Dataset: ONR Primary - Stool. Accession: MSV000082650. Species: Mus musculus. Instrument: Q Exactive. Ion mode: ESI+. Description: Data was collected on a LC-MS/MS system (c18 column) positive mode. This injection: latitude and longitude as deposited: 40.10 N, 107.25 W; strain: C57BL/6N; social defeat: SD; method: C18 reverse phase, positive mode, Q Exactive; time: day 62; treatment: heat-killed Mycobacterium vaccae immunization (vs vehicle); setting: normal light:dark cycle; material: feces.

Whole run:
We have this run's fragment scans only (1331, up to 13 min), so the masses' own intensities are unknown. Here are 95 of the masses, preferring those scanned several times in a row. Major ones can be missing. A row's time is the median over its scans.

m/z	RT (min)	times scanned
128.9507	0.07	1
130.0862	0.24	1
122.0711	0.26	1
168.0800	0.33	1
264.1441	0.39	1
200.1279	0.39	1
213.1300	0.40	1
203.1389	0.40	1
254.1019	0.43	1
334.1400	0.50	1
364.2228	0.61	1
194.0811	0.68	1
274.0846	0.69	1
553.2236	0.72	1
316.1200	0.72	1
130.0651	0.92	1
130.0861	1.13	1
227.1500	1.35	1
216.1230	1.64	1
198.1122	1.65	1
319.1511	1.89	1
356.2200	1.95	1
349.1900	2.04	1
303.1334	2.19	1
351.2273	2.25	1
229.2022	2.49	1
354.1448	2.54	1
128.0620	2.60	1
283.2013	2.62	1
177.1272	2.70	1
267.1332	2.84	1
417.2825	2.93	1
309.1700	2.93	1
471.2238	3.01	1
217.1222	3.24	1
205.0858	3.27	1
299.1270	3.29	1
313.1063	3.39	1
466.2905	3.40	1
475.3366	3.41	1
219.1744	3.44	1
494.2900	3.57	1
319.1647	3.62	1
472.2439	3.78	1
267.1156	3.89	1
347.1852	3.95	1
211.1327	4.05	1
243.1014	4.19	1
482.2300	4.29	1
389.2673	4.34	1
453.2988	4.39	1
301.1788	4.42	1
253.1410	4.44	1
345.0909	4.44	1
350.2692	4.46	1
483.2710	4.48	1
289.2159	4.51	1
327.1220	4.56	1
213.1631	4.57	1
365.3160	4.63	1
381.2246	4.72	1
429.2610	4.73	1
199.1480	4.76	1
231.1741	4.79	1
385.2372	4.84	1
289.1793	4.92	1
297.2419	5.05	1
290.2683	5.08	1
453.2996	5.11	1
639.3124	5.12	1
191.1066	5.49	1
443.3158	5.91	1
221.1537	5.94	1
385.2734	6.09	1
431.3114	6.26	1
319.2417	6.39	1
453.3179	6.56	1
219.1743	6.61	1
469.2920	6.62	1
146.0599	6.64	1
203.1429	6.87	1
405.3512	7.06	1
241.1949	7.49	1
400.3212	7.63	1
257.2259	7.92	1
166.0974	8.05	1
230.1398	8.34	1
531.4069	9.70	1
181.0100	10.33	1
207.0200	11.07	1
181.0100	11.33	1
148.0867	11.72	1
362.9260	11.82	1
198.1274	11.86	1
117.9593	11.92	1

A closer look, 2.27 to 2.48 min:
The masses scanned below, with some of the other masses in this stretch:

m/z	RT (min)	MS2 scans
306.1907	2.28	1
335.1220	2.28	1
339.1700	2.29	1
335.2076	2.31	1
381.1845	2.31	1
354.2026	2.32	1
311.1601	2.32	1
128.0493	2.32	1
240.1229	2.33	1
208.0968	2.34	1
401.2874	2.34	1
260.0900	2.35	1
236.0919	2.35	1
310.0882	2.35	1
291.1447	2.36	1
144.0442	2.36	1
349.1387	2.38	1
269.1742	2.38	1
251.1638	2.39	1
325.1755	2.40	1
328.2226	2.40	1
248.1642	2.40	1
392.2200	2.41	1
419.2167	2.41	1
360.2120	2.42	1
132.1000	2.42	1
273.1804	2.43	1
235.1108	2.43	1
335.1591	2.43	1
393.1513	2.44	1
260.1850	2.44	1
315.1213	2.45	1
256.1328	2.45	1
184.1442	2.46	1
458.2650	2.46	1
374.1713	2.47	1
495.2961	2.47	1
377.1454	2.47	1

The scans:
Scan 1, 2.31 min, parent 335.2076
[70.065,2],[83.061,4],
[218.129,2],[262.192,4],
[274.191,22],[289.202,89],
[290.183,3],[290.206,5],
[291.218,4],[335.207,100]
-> Formula only (level 4): C17H26N4O3, [M+H]+.
Fragment ions: 335.207 precursor; 291.218 C16H27N4O+; 289.202 C16H25N4O+; 274.191 C16H24N3O+; 262.192 C15H24N3O+; 83.061 C4H7N2+

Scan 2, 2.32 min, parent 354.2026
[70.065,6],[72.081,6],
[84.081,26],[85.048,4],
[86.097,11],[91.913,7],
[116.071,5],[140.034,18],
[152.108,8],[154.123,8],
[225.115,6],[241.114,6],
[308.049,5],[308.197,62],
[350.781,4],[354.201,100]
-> Losses from the precursor: CH2O2 to 308.197. By mass alone: 154.123 C9H16NO+, 140.034 C6H6NO3+, 116.071 C5H10NO2+, 86.097 C5H12N+, 84.081 C5H10N+, 72.081 C4H10N+, 70.065 C4H8N+. Commonly read as 86.097 (leucine or isoleucine immonium), 84.081 (lysine or pipecolate immonium), though other structures fit. Candidate ion formulas, none certain: C17H28N3O5+, score 0.44. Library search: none.

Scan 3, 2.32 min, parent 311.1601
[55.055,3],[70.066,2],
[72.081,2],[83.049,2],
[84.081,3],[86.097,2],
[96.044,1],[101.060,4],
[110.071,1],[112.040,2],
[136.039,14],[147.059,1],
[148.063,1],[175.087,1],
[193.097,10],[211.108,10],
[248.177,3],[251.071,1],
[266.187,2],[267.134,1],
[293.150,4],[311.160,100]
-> C15H23N2O5+ fits the precursor's mass; [M+H]+ of C15H22N2O5. Structure not assigned.
Fragment ions: 311.160 precursor; 293.150 C15H21N2O4+; 267.134 C13H19N2O4+; 211.108 C10H15N2O3+; 193.097 C10H13N2O2+; 175.087 C10H11N2O+; 136.039 C7H6NO2+; 112.040 C5H6NO2+; 101.060 C5H9O2+; 96.044 C5H6NO+; 86.097 C5H12N+; 84.081 C5H10N+; 83.049 C5H7O+; 72.081 C4H10N+; 70.066 C4H8N+; 55.055 C4H7+

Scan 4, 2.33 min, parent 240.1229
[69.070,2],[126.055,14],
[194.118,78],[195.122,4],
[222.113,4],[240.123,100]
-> Ion C12H18NO4+, likely [M+H]+ of C12H17NO4; structure open.
Fragment ions: 240.123 precursor; 222.113 C12H16NO3+; 194.118 C11H16NO2+; 126.055 C6H8NO2+

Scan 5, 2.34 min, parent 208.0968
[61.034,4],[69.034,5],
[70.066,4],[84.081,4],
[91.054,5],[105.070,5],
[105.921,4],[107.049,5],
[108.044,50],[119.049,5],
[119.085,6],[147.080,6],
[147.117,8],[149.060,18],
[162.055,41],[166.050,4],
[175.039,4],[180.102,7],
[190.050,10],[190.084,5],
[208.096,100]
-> The ion is C11H14NO3+.
Fragment ions: 208.096 precursor; 180.102 C10H14NO2+; 166.050 C8H8NO3+; 162.055 C9H8NO2+; 149.060 C9H9O2+; 147.080 C10H11O+; 119.085 C9H11+; 119.049 C8H7O+; 108.044 C6H6NO+; 107.049 C7H7O+; 105.070 C8H9+; 91.054 C7H7+; 84.081 C5H10N+; 70.066 C4H8N+; 69.034 C4H5O+

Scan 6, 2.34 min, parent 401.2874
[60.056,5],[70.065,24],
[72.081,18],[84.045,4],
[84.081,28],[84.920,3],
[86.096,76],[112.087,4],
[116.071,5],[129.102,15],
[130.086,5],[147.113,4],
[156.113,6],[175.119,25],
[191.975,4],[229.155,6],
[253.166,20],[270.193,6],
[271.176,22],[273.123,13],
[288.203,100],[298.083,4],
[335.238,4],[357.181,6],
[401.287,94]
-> isoleucylleucylarginine, CCC(C)C(N)C(=O)NC(CC(C)C)C(=O)NC(CCCN=C(N)N)C(=O)O or a close isomer (C18H36N6O4, [M+H]+).
Fragment ions: 401.287 precursor; 288.203 C12H26N5O3+; 271.176 C12H23N4O3+; 270.193 C12H24N5O2+; 253.166 C12H21N4O2+; 229.155 C11H21N2O3+; 175.119 C6H15N4O2+; 156.113 C7H14N3O+; 147.113 C6H15N2O2+; 130.086 C6H12NO2+; 129.102 C6H13N2O+; 116.071 C5H10NO2+; 86.096 C5H12N+; 84.081 C5H10N+; 84.045 C4H6NO+; 72.081 C4H10N+; 70.065 C4H8N+

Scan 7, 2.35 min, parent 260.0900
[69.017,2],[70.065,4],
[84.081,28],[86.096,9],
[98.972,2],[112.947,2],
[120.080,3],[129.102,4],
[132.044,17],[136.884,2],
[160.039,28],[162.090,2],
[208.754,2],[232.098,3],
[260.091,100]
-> The ion is C14H14NO4+.
Chance of each structure for C14H13NO4 [M+H]+: O=C(OCC=CCO)c1cc(O)nc2ccccc12, p=0.06; [1,3-benzodioxol-5-yl(cyano)methyl] 3-methylbut-2-enoate, CC(C)=CC(=O)OC(C#N)c1ccc2c(c1)OCO2, p=0.03; CC(C)=CC(=O)OCN1C(=O)c2ccccc2C1=O (in silico), p=0.03; none of these, p=0.88
Fragment ions: 260.091 precursor; 162.090 C10H12NO+; 160.039 C9H6NO2+; 132.044 C8H6NO+; 120.080 C8H10N+; 70.065 C4H8N+

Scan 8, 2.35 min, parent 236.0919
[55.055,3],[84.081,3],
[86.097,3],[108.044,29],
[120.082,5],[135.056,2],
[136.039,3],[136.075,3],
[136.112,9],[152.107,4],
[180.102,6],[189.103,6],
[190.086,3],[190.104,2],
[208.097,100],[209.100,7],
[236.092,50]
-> The ion is C12H14NO4+.
Fragment ions: 236.092 precursor; 208.097 C11H14NO3+; 180.102 C10H14NO2+; 136.112 C9H14N+; 120.082 C8H10N+; 108.044 C6H6NO+

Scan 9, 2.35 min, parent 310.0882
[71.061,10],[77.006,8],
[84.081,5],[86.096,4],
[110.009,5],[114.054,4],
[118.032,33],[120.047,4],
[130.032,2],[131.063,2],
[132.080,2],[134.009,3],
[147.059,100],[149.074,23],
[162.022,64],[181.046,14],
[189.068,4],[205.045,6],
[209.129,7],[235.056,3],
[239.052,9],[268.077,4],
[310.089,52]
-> Ion C10H20N3O4S2+, likely [M+H]+ of C10H19N3O4S2; structure open.
Chance of each structure for C10H19N3O4S2 [M+H]+: CC(=O)NC(CSSCCNC(=O)CCN)C(=O)O (in silico), p=0.13; none of these, p=0.87
Fragment ions: 310.089 precursor; 239.052 C7H15N2O3S2+; 181.046 C5H13N2OS2+; 162.022 C5H8NO3S+; 149.074 C5H13N2OS+; 147.059 C5H11N2OS+; 120.047 C4H10NOS+; 118.032 C4H8NOS+; 114.054 C5H8NO2+; 110.009 C2H8NS2+; 84.081 C5H10N+; 77.006 C2H5OS+; 71.061 C3H7N2+

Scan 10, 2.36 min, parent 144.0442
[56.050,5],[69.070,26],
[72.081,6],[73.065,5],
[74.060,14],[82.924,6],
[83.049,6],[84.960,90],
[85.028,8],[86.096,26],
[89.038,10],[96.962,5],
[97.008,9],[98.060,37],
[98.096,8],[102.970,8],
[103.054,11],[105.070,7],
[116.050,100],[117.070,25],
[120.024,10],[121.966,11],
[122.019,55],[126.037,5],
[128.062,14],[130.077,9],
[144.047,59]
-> The ion is C9H6NO+.

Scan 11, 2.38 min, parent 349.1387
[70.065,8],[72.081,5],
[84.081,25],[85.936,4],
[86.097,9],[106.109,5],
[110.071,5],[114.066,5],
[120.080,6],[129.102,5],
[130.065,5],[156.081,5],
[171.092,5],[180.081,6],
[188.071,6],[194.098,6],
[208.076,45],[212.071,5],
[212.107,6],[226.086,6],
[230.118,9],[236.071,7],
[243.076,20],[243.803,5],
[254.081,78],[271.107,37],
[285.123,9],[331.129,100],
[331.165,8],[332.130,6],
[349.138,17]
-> C17H21N2O6+ fits the precursor's mass; [M+H]+ of C17H20N2O6. Structure not assigned.
Fragment ions: 349.138 precursor; 331.129 C17H19N2O5+; 285.123 C16H17N2O3+; 271.107 C15H15N2O3+; 254.081 C15H12NO3+; 243.076 C13H11N2O3+; 236.071 C15H10NO2+; 230.118 C14H16NO2+; 226.086 C14H12NO2+; 212.107 C14H14NO+; 212.071 C13H10NO2+; 208.076 C14H10NO+; 188.071 C11H10NO2+; 180.081 C13H10N+; 171.092 C11H11N2+; 156.081 C11H10N+; 130.065 C9H8N+; 129.102 C6H13N2O+; 120.080 C8H10N+; 86.097 C5H12N+; 84.081 C5H10N+; 72.081 C4H10N+; 70.065 C4H8N+

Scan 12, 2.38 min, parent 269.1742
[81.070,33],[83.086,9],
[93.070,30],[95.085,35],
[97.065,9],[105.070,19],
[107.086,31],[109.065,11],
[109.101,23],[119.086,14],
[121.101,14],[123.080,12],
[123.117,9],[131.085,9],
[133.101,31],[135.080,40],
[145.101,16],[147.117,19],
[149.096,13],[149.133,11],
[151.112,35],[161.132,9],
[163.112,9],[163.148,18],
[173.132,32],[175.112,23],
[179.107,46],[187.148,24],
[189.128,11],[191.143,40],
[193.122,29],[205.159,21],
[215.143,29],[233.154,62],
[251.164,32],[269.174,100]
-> Ion C15H25O4+, likely [M+H]+ of C15H24O4; structure open.
Chance of each structure for C15H24O4 [M+H]+: Deoxydihydro-artemisinin, CC1CCC2C(C)C(O)OC3OC4(C)CCC1C32O4, p=0.10; CC1CCC2C(C)COC3OC4(C)CCC1C32OO4, p=0.03; none of these, p=0.87
Fragment ions: 269.174 precursor; 251.164 C15H23O3+; 233.154 C15H21O2+; 215.143 C15H19O+; 205.159 C14H21O+; 193.122 C12H17O2+; 191.143 C13H19O+; 189.128 C13H17O+; 187.148 C14H19+; 179.107 C11H15O2+; 175.112 C12H15O+; 173.132 C13H17+; 163.148 C12H19+; 163.112 C11H15O+; 161.132 C12H17+; 151.112 C10H15O+; 149.133 C11H17+; 149.096 C10H13O+; 147.117 C11H15+; 145.101 C11H13+; 135.080 C9H11O+; 133.101 C10H13+; 131.085 C10H11+; 123.117 C9H15+; 123.080 C8H11O+; 121.101 C9H13+; 119.086 C9H11+; 109.101 C8H13+; 109.065 C7H9O+; 107.086 C8H11+; 105.070 C8H9+; 97.065 C6H9O+; 95.085 C7H11+; 93.070 C7H9+; 83.086 C6H11+; 81.070 C6H9+

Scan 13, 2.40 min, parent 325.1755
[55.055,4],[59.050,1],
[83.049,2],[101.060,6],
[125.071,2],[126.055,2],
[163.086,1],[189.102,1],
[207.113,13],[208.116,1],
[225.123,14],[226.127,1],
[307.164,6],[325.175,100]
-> Best ion formula, uncertain: C16H25N2O5+.
Fragment ions: 325.175 precursor; 307.164 C16H23N2O4+; 225.123 C11H17N2O3+; 207.113 C11H15N2O2+; 189.102 C11H13N2O+; 163.086 C9H11N2O+; 126.055 C6H8NO2+; 125.071 C6H9N2O+; 101.060 C5H9O2+; 83.049 C5H7O+; 59.050 C3H7O+; 55.055 C4H7+

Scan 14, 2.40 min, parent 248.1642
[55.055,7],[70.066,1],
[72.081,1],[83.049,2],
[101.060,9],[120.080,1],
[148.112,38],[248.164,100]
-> The ion is C15H22NO2+.
Fragment ions: 248.164 precursor; 148.112 C10H14N+; 101.060 C5H9O2+; 83.049 C5H7O+; 55.055 C4H7+

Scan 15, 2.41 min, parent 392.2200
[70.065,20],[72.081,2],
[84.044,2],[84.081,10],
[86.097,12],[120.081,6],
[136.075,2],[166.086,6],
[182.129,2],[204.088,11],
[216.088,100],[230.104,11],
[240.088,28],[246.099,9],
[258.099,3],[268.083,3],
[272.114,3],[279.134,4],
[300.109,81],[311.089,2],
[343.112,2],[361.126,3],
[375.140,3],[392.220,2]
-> By mass alone: 120.081 C8H10N+, 86.097 C5H12N+, 84.081 C5H10N+, 70.065 C4H8N+. Commonly read as 70.065 (proline immonium), though other structures fit. Formula: undetermined. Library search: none.

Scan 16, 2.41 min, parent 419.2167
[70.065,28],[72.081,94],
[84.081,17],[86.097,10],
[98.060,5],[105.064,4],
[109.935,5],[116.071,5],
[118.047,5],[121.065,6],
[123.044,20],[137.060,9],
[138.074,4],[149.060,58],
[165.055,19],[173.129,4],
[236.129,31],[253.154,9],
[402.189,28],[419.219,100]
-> The ion is C22H31N2O6+.
Fragment ions: 419.219 precursor; 402.189 C22H28NO6+; 253.154 C13H21N2O3+; 236.129 C13H18NO3+; 173.129 C8H17N2O2+; 165.055 C9H9O3+; 149.060 C9H9O2+; 137.060 C8H9O2+; 123.044 C7H7O2+; 121.065 C8H9O+; 116.071 C5H10NO2+; 98.060 C5H8NO+; 86.097 C5H12N+; 84.081 C5H10N+; 72.081 C4H10N+; 70.065 C4H8N+

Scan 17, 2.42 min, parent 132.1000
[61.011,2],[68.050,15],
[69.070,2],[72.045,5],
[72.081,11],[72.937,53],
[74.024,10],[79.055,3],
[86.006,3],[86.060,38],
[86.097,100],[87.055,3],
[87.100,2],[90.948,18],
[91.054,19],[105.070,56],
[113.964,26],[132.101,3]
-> Ion C6H14NO2+, likely [M+H]+ of C6H13NO2; structure open.

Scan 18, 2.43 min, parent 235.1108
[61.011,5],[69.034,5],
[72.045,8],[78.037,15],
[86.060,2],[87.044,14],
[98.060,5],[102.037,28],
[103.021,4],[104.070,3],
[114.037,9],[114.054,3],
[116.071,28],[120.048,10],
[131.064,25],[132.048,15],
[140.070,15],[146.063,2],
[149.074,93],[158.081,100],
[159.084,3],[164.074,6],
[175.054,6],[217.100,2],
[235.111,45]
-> Ion C9H19N2O3S+, likely [M+H]+ of C9H18N2O3S; structure open.
Chance of each structure for C9H18N2O3S [M+H]+: CC(O)CC(=O)NCCC(=O)NCCS (in silico), p=0.13; none of these, p=0.87
Fragment ions: 235.111 precursor; 175.054 C6H11N2O2S+; 164.074 C6H14NO2S+; 158.081 C7H12NO3+; 149.074 C5H13N2OS+; 140.070 C7H10NO2+; 132.048 C5H10NOS+; 131.064 C5H11N2S+; 120.048 C4H10NOS+; 116.071 C5H10NO2+; 114.037 C5H8NS+; 102.037 C4H8NS+; 98.060 C5H8NO+; 87.044 C4H7O2+; 78.037 C2H8NS+; 72.045 C3H6NO+; 69.034 C4H5O+; 61.011 C2H5S+

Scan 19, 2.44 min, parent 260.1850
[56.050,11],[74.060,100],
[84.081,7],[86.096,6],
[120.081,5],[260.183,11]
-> Best ion formula, uncertain: C13H26NO4+.
Fragment ions: 260.183 precursor; 120.081 C8H10N+; 86.096 C5H12N+; 84.081 C5H10N+; 74.060 C3H8NO+; 56.050 C3H6N+

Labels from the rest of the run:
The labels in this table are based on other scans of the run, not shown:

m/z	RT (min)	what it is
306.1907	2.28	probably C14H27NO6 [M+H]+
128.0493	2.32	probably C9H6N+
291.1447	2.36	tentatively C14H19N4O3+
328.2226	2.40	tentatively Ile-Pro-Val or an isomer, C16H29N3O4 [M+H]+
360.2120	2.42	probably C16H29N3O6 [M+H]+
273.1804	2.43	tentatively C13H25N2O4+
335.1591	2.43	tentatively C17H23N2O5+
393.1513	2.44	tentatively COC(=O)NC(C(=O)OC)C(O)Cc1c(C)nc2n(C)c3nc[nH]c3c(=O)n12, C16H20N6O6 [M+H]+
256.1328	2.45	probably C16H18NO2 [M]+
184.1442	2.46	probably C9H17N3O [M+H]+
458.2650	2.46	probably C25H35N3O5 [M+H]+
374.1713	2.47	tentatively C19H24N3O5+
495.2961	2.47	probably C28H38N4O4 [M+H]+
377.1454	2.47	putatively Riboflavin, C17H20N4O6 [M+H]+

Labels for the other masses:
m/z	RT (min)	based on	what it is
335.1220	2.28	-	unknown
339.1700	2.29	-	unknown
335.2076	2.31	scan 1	probably C17H26N4O3 [M+H]+
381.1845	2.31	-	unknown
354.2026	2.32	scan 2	unknown
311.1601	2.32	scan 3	probably C15H22N2O5 [M+H]+
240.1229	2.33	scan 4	probably C12H17NO4 [M+H]+
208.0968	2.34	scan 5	C11H14NO3+
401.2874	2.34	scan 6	isoleucylleucylarginine or an isomer, C18H36N6O4 [M+H]+
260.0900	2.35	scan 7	C14H14NO4+
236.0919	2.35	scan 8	C12H14NO4+
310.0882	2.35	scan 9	probably C10H19N3O4S2 [M+H]+
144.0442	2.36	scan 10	probably C9H6NO+
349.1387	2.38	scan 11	probably C17H20N2O6 [M+H]+
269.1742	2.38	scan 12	probably C15H24O4 [M+H]+
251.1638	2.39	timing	probably [M+H-H2O]+ of the molecule that gives 269.1742 (C15H24O4)
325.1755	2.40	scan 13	tentatively C16H25N2O5+
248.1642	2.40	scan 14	C15H22NO2+
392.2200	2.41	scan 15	unknown
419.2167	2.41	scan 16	C22H31N2O6+
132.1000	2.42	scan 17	probably C6H13NO2 [M+H]+
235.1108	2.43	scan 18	probably C9H18N2O3S [M+H]+
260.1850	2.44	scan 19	tentatively C13H26NO4+
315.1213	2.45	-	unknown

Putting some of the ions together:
- At 2.38 min, 2 masses probably come from one molecule, C15H24O4: 269.1742 [M+H]+ and 251.1638 [M+H-H2O]+.